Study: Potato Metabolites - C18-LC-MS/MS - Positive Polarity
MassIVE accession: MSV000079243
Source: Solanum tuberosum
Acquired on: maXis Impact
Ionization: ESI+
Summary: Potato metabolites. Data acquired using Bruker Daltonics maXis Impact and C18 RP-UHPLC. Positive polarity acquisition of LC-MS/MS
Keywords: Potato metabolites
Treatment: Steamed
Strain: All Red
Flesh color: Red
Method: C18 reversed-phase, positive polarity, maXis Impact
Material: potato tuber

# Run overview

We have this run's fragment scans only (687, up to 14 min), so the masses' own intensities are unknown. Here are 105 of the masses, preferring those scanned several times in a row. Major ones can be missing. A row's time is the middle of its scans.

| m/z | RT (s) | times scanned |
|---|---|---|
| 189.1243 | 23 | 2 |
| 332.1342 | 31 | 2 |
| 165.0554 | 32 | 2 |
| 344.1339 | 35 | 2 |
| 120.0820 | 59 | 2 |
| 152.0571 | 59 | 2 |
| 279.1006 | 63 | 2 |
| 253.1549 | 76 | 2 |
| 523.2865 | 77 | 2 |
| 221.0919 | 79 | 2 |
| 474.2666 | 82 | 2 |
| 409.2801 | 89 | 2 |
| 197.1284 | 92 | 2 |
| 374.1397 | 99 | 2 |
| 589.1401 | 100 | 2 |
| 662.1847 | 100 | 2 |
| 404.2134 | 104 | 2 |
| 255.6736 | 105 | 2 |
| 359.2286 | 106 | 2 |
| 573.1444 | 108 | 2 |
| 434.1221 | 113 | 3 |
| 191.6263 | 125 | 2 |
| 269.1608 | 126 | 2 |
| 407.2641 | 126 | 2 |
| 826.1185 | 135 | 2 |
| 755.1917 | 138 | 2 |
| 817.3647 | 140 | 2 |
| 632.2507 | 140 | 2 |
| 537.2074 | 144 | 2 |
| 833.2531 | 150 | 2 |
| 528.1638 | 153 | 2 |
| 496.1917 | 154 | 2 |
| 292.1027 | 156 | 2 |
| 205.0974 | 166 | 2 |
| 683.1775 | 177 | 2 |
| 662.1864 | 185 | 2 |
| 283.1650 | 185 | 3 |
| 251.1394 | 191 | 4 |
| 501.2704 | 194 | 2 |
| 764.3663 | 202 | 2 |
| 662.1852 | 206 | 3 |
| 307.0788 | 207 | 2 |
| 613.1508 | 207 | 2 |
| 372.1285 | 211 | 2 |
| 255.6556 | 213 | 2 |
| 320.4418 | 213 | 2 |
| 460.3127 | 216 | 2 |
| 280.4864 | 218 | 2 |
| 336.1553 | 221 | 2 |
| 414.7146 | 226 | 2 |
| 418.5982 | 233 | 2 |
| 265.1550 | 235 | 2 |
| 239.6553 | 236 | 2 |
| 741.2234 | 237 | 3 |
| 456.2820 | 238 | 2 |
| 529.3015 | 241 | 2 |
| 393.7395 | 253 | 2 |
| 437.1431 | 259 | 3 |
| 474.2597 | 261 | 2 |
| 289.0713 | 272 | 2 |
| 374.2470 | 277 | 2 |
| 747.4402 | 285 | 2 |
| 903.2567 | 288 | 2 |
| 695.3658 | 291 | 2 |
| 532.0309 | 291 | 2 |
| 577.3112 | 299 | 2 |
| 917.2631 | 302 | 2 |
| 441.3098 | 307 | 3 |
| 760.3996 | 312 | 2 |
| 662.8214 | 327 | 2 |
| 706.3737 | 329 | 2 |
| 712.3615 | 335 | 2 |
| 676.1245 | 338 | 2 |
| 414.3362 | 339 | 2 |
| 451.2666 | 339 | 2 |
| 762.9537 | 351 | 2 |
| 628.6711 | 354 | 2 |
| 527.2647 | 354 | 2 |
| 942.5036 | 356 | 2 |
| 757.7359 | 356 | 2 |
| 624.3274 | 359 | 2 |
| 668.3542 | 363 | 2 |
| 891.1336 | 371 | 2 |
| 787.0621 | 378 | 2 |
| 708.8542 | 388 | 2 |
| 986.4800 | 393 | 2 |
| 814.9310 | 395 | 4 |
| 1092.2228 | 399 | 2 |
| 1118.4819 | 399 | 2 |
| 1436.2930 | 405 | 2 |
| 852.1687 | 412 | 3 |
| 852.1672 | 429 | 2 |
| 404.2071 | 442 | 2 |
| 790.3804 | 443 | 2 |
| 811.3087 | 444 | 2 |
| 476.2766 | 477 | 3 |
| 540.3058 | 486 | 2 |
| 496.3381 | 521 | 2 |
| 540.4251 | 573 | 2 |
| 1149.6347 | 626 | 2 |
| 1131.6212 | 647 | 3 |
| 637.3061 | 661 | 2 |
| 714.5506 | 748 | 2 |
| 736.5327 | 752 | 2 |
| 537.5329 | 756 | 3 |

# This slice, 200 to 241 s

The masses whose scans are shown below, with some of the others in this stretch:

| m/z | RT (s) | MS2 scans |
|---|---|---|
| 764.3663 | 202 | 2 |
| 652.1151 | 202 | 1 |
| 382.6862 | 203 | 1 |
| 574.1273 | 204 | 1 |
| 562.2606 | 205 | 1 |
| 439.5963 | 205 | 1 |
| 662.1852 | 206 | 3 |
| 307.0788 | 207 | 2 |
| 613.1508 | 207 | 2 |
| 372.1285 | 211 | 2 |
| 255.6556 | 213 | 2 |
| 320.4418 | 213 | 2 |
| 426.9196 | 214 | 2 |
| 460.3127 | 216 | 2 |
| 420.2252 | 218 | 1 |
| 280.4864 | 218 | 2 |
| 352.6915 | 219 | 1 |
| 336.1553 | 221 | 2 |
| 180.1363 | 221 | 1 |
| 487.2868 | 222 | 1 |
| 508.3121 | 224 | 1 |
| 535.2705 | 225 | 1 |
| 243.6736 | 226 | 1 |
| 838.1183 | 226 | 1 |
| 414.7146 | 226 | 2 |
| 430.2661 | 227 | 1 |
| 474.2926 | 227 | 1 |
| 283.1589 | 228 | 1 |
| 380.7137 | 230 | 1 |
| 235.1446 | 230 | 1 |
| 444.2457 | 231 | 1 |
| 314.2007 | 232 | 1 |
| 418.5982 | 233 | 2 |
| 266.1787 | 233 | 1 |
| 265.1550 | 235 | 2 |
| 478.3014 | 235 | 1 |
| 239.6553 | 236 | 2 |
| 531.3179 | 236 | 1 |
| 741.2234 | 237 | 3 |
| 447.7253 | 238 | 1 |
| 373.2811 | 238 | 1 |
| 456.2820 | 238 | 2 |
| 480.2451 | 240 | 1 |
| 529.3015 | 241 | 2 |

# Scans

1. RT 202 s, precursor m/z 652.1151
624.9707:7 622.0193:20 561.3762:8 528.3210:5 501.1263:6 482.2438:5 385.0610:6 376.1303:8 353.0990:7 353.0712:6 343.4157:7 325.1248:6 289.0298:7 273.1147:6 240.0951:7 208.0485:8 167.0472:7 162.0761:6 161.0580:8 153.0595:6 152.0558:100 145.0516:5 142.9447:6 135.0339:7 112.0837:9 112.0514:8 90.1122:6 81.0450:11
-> [M+H]+ of C20H27N7O14P2; best candidate, uncertain: Cc1cn(C2CC(O)C(COP(=O)(O)OC3CC(n4cnc5c(=O)[nH]c(N)nc54)OC3COP(=O)(O)O)O2)c(=O)[nH]c1=O.
Possible structures for C20H27N7O14P2 [M+H]+ (probability): Cc1cn(C2CC(O)C(COP(=O)(O)OC3CC(n4cnc5c(=O)[nH]c(N)nc54)OC3COP(=O)(O)O)O2)c(=O)[nH]c1=O (0.68); not listed (0.32)

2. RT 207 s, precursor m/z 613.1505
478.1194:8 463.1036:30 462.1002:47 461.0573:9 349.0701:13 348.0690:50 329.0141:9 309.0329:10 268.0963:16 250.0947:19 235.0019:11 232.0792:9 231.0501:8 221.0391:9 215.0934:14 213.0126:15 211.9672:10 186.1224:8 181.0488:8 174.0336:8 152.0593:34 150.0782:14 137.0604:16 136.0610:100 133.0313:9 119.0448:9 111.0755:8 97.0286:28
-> Ion C20H26N10O11P+, likely [M+H]+ of C20H25N10O11P; structure open. Class: Purine nucleotides.
Possible structures for C20H25N10O11P [M+H]+ (probability): Nc1nc2c(ncn2C2OC(COP(=O)(O)OC3C(CO)OC(n4cnc5c(N)ncnc54)C3O)C(O)C2O)c(=O)[nH]1 (0.19); Nc1nc2c(ncn2C2OC(CO)C(OP(=O)(O)OCC3OC(n4cnc5c(N)ncnc54)C(O)C3O)C2O)c(=O)[nH]1 (0.16); Nc1nc2c(ncn2C2OC(CO)C(O)C2OP(=O)(O)OCC2OC(n3cnc4c(N)ncnc43)C(O)C2O)c(=O)[nH]1 (0.11); COC1OC(n2cnc3c(=O)[nH]c(N)nc32)C(O)C1OP(=O)(O)OCC1OC(n2cnc3c(N)ncnc32)C(O)C1O (0.04); COC1OC(n2cnc3c(N)ncnc32)C(O)C1OP(=O)(O)OCC1OC(n2cnc3c(=O)[nH]c(N)nc32)C(O)C1O (0.03); not listed (0.47)
Annotated peaks: 97.0286 = C5H5O2+; 119.0448 = C3H7N2O3+; 137.0604 = C8H9O2+

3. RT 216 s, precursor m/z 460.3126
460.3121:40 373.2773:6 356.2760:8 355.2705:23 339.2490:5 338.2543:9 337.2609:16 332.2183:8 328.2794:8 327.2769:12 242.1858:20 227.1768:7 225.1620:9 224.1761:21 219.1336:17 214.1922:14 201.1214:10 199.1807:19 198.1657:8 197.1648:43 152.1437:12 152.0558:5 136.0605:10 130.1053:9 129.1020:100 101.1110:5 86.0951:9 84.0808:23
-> Ion C21H42N5O6+, likely [M+H]+ of C21H41N5O6; structure open. Class: Polypeptides.
Annotated peaks: 84.0808 = C5H10N+; 86.0951 = C5H12N+; 152.1437 = C10H18N+; 197.1648 = C11H21N2O+; 199.1807 = C11H23N2O+; 214.1922 = C11H24N3O+; 219.1336 = C9H19N2O4+; 224.1761 = C12H22N3O+; 225.1620 = C17H21+; 227.1768 = C12H23N2O2+; 242.1858 = C12H24N3O2+; 327.2769 = C17H35N4O2+; 332.2183 = C15H30N3O5+; 339.2490 = C15H35N2O6+; 355.2705 = C18H35N4O3+; 373.2773 = C18H37N4O4+ (loss of C3H5NO2); 460.3121 = C21H42N5O6+ precursor

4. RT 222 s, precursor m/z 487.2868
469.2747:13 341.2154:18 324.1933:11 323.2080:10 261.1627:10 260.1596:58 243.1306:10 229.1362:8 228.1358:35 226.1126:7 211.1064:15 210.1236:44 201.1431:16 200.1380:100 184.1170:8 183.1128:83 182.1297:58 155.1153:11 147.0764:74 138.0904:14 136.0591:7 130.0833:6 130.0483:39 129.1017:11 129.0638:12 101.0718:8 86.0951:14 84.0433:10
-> Ion C21H39N6O7+, likely [M+H]+ of C21H38N6O7; structure open. Class: Polypeptides.
Possible structures for C21H38N6O7 [M+H]+ (probability): CC(C)CC(NC(=O)C(NC(=O)C(N)CCC(N)=O)C(C)C)C(=O)NC(CCC(N)=O)C(=O)O (in silico) (0.11); CCC(C)C(NC(=O)C(NC(=O)C(N)CCC(N)=O)C(C)C)C(=O)NC(CCC(N)=O)C(=O)O (in silico) (0.04); not listed (0.85)
Annotated peaks: 84.0433 = C4H6NO+; 86.0951 = C5H12N+; 101.0718 = C4H9N2O+; 138.0904 = C8H12NO+; 147.0764 = C5H11N2O3+; 182.1297 = C9H16N3O+; 183.1128 = C9H15N2O2+; 210.1236 = C10H16N3O2+; 211.1064 = C10H15N2O3+; 226.1126 = C5H16N5O5+; 243.1306 = C6H19N4O6+; 260.1596 = C11H22N3O4+; 324.1933 = C16H26N3O4+; 469.2747 = C21H37N6O6+ (loss of H2O)

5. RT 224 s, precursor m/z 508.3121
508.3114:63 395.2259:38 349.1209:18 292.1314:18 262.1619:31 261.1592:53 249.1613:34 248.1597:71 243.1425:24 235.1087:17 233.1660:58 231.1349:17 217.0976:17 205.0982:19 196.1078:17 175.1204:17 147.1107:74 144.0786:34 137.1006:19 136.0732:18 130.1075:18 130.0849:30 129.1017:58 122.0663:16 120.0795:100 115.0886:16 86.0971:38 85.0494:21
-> Ion C25H42N5O6+, likely [M+H]+ of C25H41N5O6; structure open. Class: Polypeptides. This scan alone may not settle the call.
Possible structures for C25H41N5O6 [M+H]+ (probability): CCC(C)C(N)C(=O)NC(Cc1ccccc1)C(=O)NC(C(=O)NC(CCCCN)C(=O)O)C(C)O (in silico) (0.10); not listed (0.90)
Annotated peaks: 86.0971 = C5H12N+; 196.1078 = C9H14N3O2+; 205.0982 = C11H13N2O2+; 217.0976 = C12H13N2O2+; 231.1349 = C10H19N2O4+; 233.1660 = C14H21N2O+; 235.1087 = C12H15N2O3+; 248.1597 = C10H22N3O4+; 261.1592 = C15H21N2O2+; 395.2259 = C19H31N4O5+; 508.3114 = C25H42N5O6+ precursor

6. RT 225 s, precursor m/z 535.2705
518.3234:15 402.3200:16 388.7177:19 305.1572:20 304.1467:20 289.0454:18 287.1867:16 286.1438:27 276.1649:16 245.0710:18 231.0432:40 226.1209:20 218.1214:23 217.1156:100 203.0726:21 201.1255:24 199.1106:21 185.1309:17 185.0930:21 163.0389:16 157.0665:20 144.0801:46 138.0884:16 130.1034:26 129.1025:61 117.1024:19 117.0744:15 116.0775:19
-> Fragments with one fitting formula: 117.1024 C5H13N2O+.

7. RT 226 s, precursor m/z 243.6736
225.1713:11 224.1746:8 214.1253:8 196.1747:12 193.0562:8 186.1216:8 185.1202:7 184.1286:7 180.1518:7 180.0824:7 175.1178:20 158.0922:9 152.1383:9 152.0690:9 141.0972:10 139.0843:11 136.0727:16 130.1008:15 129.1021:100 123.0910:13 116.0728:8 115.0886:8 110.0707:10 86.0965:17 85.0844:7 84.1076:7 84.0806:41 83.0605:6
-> Unknown.

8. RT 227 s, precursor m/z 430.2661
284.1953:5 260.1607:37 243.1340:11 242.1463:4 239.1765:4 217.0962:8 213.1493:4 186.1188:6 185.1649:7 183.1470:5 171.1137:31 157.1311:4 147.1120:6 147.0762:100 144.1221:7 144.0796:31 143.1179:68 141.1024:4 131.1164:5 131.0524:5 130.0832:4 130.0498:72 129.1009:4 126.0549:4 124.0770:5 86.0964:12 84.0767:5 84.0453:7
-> Ion C19H36N5O6+, likely [M+H]+ of C19H35N5O6; structure open.
Annotated peaks: 84.0453 = C4H6NO+; 86.0964 = C5H12N+; 124.0770 = C7H10NO+; 126.0549 = C6H8NO2+; 130.0498 = C5H8NO3+; 141.1024 = C7H13N2O+; 143.1179 = C7H15N2O+; 144.0796 = C10H10N+; 147.0762 = C5H11N2O3+; 147.1120 = C6H15N2O2+; 171.1137 = C8H15N2O2+; 185.1649 = C10H21N2O+; 217.0962 = C12H13N2O2+; 239.1765 = C13H23N2O2+; 242.1463 = C6H20N5O5+; 243.1340 = C11H19N2O4+; 260.1607 = C11H22N3O4+; 284.1953 = C14H26N3O3+

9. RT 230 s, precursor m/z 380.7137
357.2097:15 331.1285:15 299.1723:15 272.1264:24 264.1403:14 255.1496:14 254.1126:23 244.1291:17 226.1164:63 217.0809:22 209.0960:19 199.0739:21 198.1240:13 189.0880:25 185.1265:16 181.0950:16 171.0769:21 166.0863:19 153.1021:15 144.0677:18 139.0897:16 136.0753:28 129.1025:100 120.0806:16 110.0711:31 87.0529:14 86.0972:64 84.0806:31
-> Fragments with one fitting formula: 86.0972 C5H12N+, 84.0806 C5H10N+.

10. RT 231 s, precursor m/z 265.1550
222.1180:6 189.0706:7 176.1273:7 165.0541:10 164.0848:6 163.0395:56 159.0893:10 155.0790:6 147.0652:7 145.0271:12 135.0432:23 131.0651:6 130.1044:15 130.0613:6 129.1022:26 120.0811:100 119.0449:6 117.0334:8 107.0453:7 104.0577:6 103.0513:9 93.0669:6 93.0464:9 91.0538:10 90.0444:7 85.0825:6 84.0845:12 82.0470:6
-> [M+H]+ of C14H20N2O3; a weak lead is Phenylalanylvaline, CC(C)C(NC(=O)C(N)Cc1ccccc1)C(=O)O or something close to it. Class: Carboxylic acids and derivatives. This scan alone may not settle the call.
Annotated peaks: 91.0538 = C7H7+; 93.0669 = C2H9N2O2+; 103.0513 = C3H7N2O2+; 107.0453 = C2H7N2O3+; 117.0334 = C8H5O+; 119.0449 = C3H7N2O3+; 135.0432 = C8H7O2+; 145.0271 = C9H5O2+; 163.0395 = C9H7O3+; 165.0541 = C9H9O3+; 176.1273 = C8H18NO3+ (loss of C6H3N)

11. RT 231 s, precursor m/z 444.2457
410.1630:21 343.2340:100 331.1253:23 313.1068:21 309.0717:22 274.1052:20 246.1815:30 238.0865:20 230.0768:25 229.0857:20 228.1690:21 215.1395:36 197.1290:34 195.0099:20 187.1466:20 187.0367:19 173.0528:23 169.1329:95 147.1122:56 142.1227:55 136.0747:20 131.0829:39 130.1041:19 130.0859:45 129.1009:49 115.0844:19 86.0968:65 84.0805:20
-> Fragments with one fitting formula: 86.0968 C5H12N+, 84.0805 C5H10N+.

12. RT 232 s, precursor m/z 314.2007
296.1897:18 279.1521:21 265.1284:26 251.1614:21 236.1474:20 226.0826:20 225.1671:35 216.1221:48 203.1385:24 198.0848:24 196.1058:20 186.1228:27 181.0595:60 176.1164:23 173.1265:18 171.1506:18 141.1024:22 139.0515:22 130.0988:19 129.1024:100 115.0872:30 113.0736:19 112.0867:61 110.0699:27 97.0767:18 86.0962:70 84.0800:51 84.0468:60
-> Mass differences fit H2O to 296.1897. Fragments with one fitting formula: 171.1506 C9H19N2O+, 115.0872 C5H11N2O+, 97.0767 C5H9N2+, 86.0962 C5H12N+, 84.0800 C5H10N+.

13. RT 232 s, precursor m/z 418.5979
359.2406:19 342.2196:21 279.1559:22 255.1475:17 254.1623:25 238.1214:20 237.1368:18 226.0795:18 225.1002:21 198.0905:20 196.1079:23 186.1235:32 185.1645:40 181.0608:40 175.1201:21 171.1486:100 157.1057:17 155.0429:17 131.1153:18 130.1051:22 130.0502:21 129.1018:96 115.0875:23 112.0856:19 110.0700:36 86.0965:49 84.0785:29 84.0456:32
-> Fragments with one fitting formula: 115.0875 C5H11N2O+, 86.0965 C5H12N+, 84.0456 C4H6NO+.

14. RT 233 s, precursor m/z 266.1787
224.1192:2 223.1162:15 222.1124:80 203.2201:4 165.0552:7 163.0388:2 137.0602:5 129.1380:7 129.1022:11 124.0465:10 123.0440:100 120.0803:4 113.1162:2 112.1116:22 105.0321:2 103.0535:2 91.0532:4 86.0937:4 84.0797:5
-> Unknown.

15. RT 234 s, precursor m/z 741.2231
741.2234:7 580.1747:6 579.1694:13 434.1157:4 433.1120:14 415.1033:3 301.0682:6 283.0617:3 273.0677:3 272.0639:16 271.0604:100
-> The ion is C33H41O19+. Class: Flavonoids.
Possible structures (probability): Pelargonidin 3-robinobioside-5-glucoside, CC1OC(OCC2OC(Oc3cc4c(OC5OC(CO)C(O)C(O)C5O)cc(O)cc4[o+]c3-c3ccc(O)cc3)C(O)C(O)C2O)C(O)C(O)C1O as [M]+ (0.15); CC1OC(OC2C(Oc3cc(O)c4c(=O)cc(-c5ccc(OC6OC(CO)C(O)C(O)C6O)cc5)oc4c3)OC(CO)C(O)C2O)C(O)C(O)C1O as [M+H]+ (0.06); CC1OC(OCC2OC(Oc3cc4c(O)cc(OC5OC(CO)C(O)C(O)C5O)cc4[o+]c3-c3ccc(O)cc3)C(O)C(O)C2O)C(O)C(O)C1O as [M]+ (0.03); not listed (0.76)
Annotated peaks: 271.0604 = C15H11O5+; 301.0682 = C16H13O6+; 433.1120 = C21H21O10+; 579.1694 = C27H31O14+; 741.2234 = C33H41O19+ precursor

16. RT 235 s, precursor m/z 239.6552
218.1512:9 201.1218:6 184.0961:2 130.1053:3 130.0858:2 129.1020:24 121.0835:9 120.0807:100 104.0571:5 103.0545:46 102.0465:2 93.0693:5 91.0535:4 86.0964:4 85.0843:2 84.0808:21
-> Unassigned.

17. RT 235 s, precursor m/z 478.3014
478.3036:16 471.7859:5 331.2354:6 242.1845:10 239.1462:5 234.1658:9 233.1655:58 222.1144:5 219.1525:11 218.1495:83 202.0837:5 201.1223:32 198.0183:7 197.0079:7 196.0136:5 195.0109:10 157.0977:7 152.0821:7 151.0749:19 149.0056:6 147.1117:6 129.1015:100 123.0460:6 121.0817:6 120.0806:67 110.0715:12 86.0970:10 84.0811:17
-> Ion C24H40N5O5+, likely [M+H]+ of C24H39N5O5; structure open. Class: Polypeptides.
Possible structures for C24H39N5O5 [M+H]+ (probability): CCC(C)C(NC(=O)C(N)Cc1ccccc1)C(=O)NC(CCCCN)C(=O)NC(C)C(=O)O (in silico) (0.13); CC(C)CC(NC(=O)C(N)Cc1ccccc1)C(=O)NC(CCCCN)C(=O)NC(C)C(=O)O (in silico) (0.07); not listed (0.80)
Annotated peaks: 84.0811 = C5H10N+; 86.0970 = C5H12N+; 110.0715 = C5H8N3+; 147.1117 = C6H15N2O2+; 151.0749 = C9H11O2+; 152.0821 = C7H10N3O+; 157.0977 = C7H13N2O2+; 201.1223 = C9H17N2O3+; 218.1495 = C9H20N3O3+; 233.1655 = C14H21N2O+; 242.1845 = C12H24N3O2+; 478.3036 = C24H40N5O5+ precursor

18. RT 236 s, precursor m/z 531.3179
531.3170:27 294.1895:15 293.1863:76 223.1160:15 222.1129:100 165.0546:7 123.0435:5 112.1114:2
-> [M+H]+ of C28H42N4O6, probably Kukoamine A, O=C(CCc1ccc(O)c(O)c1)NCCCNCCCCNCCCNC(=O)CCc1ccc(O)c(O)c1. Class: Phenols.
Possible structures for C28H42N4O6 [M+H]+ (probability): Kukoamine A, O=C(CCc1ccc(O)c(O)c1)NCCCNCCCCNCCCNC(=O)CCc1ccc(O)c(O)c1 (0.80); Kukoamine B, NCCCN(CCCCNCCCNC(=O)CCc1ccc(O)c(O)c1)C(=O)CCc1ccc(O)c(O)c1 (0.14); not listed (0.06)
Annotated peaks: 123.0435 = C7H7O2+ (piece *Cc1ccc(O)c(O)c1); 165.0546 = C9H9O3+ (piece *C(=O)CCc1ccc(O)c(O)c1); 222.1129 = C12H16NO3+ (piece *CCCNC(=O)CCc1ccc(O)c(O)c1); 293.1863 = C16H25N2O3+ (piece *CCCCNCCCNC(=O)CCc1ccc(O)c(O)c1); 531.3170 = C28H43N4O6+ precursor

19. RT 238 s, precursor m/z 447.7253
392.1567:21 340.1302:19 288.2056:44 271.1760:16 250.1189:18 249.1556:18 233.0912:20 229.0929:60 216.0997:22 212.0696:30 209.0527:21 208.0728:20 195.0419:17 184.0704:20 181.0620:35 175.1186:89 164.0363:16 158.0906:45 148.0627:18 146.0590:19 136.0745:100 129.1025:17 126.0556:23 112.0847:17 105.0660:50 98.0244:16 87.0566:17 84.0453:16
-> Fragments with one fitting formula: 98.0244 C4H4NO2+, 87.0566 C3H7N2O+, 84.0453 C4H6NO+.

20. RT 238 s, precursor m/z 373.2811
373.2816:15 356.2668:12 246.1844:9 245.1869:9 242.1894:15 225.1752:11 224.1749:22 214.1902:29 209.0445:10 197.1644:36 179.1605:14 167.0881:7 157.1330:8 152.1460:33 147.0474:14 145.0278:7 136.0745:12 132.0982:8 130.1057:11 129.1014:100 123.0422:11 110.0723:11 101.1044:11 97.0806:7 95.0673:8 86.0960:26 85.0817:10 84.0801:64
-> [M+H]+ of C18H36N4O4; a weak lead is Leu-Lys-Leu, CC(C)CC(N)C(=O)NC(CCCCN)C(=O)NC(CC(C)C)C(=O)O or something close to it.
Annotated peaks: 84.0801 = C5H10N+; 86.0960 = C5H12N+; 145.0278 = C9H5O2+; 157.1330 = C8H17N2O+; 197.1644 = C11H21N2O+; 214.1902 = C11H24N3O+; 224.1749 = C12H22N3O+; 242.1894 = C17H24N+; 245.1869 = C12H25N2O3+; 246.1844 = C16H24NO+; 373.2816 = C18H37N4O4+ precursor

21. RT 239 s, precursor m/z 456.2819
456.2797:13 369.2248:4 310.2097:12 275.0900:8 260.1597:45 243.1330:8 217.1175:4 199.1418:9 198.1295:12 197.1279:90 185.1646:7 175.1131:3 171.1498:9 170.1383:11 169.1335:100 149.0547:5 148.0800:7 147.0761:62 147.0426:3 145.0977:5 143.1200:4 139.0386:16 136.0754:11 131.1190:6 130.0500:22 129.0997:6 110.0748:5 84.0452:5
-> Ion C21H38N5O6+, likely [M+H]+ of C21H37N5O6; structure open. Class: Polypeptides.
Possible structures for C21H37N5O6 [M+H]+ (probability): CC(C)CC(NC(=O)C(NC(=O)C1CCCN1)C(C)C)C(=O)NC(CCC(N)=O)C(=O)O (in silico) (0.14); CCC(C)C(NC(=O)C(NC(=O)C1CCCN1)C(C)C)C(=O)NC(CCC(N)=O)C(=O)O (in silico) (0.07); not listed (0.79)
Annotated peaks: 84.0452 = C4H6NO+; 130.0500 = C5H8NO3+; 131.1190 = C6H15N2O+; 136.0754 = C8H10NO+; 139.0386 = C7H7O3+; 145.0977 = C6H13N2O2+; 147.0761 = C5H11N2O3+; 149.0547 = C4H9N2O4+; 169.1335 = C9H17N2O+; 171.1498 = C9H19N2O+; 185.1646 = C10H21N2O+; 197.1279 = C10H17N2O2+; 243.1330 = C11H19N2O4+; 260.1597 = C11H22N3O4+; 456.2797 = C21H38N5O6+ precursor

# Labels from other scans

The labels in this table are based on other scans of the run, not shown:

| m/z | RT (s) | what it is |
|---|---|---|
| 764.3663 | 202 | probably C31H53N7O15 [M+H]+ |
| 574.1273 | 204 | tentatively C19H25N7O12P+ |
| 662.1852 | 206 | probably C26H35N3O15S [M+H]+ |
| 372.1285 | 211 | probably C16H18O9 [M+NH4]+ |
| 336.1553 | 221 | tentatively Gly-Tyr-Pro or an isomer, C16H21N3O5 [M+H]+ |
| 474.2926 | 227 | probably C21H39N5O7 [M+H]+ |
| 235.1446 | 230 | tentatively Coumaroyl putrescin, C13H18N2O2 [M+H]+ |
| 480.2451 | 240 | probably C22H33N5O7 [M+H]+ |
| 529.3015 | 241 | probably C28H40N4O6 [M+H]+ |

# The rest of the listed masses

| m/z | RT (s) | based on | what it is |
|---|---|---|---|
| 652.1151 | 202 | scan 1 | tentatively Cc1cn(C2CC(O)C(COP(=O)(O)OC3CC(n4cnc5c(=O)[nH]c(N)nc54)OC3COP(=O)(O)O)O2)c(=O)[nH]c1=O, C20H27N7O14P2 [M+H]+ |
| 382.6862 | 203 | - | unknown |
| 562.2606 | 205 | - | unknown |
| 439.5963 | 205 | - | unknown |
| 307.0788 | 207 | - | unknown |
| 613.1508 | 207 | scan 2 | probably C20H25N10O11P [M+H]+ |
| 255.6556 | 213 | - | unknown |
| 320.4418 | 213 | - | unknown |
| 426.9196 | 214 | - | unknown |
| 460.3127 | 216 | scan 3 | probably C21H41N5O6 [M+H]+ |
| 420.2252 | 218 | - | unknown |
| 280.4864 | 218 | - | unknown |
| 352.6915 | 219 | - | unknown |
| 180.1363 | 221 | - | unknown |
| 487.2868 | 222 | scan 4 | probably C21H38N6O7 [M+H]+ |
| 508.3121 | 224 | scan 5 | probably C25H41N5O6 [M+H]+ |
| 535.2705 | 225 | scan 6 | unknown |
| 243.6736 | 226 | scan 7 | unknown |
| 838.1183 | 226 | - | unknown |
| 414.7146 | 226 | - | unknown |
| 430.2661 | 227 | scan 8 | probably C19H35N5O6 [M+H]+ |
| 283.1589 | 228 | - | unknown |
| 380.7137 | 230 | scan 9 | unknown |
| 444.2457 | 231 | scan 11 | unknown |
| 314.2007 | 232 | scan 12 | unknown |
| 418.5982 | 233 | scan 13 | unknown |
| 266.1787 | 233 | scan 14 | unknown |
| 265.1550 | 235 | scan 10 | tentatively Phenylalanylvaline or an isomer, C14H20N2O3 [M+H]+ |
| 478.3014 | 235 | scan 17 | probably C24H39N5O5 [M+H]+ |
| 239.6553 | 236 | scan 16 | unknown |
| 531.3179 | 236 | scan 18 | likely Kukoamine A, C28H42N4O6 [M+H]+ |
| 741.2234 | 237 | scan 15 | C33H41O19+ |
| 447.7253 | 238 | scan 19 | unknown |
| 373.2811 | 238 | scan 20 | tentatively Leu-Lys-Leu or an isomer, C18H36N4O4 [M+H]+ |
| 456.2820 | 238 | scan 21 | probably C21H37N5O6 [M+H]+ |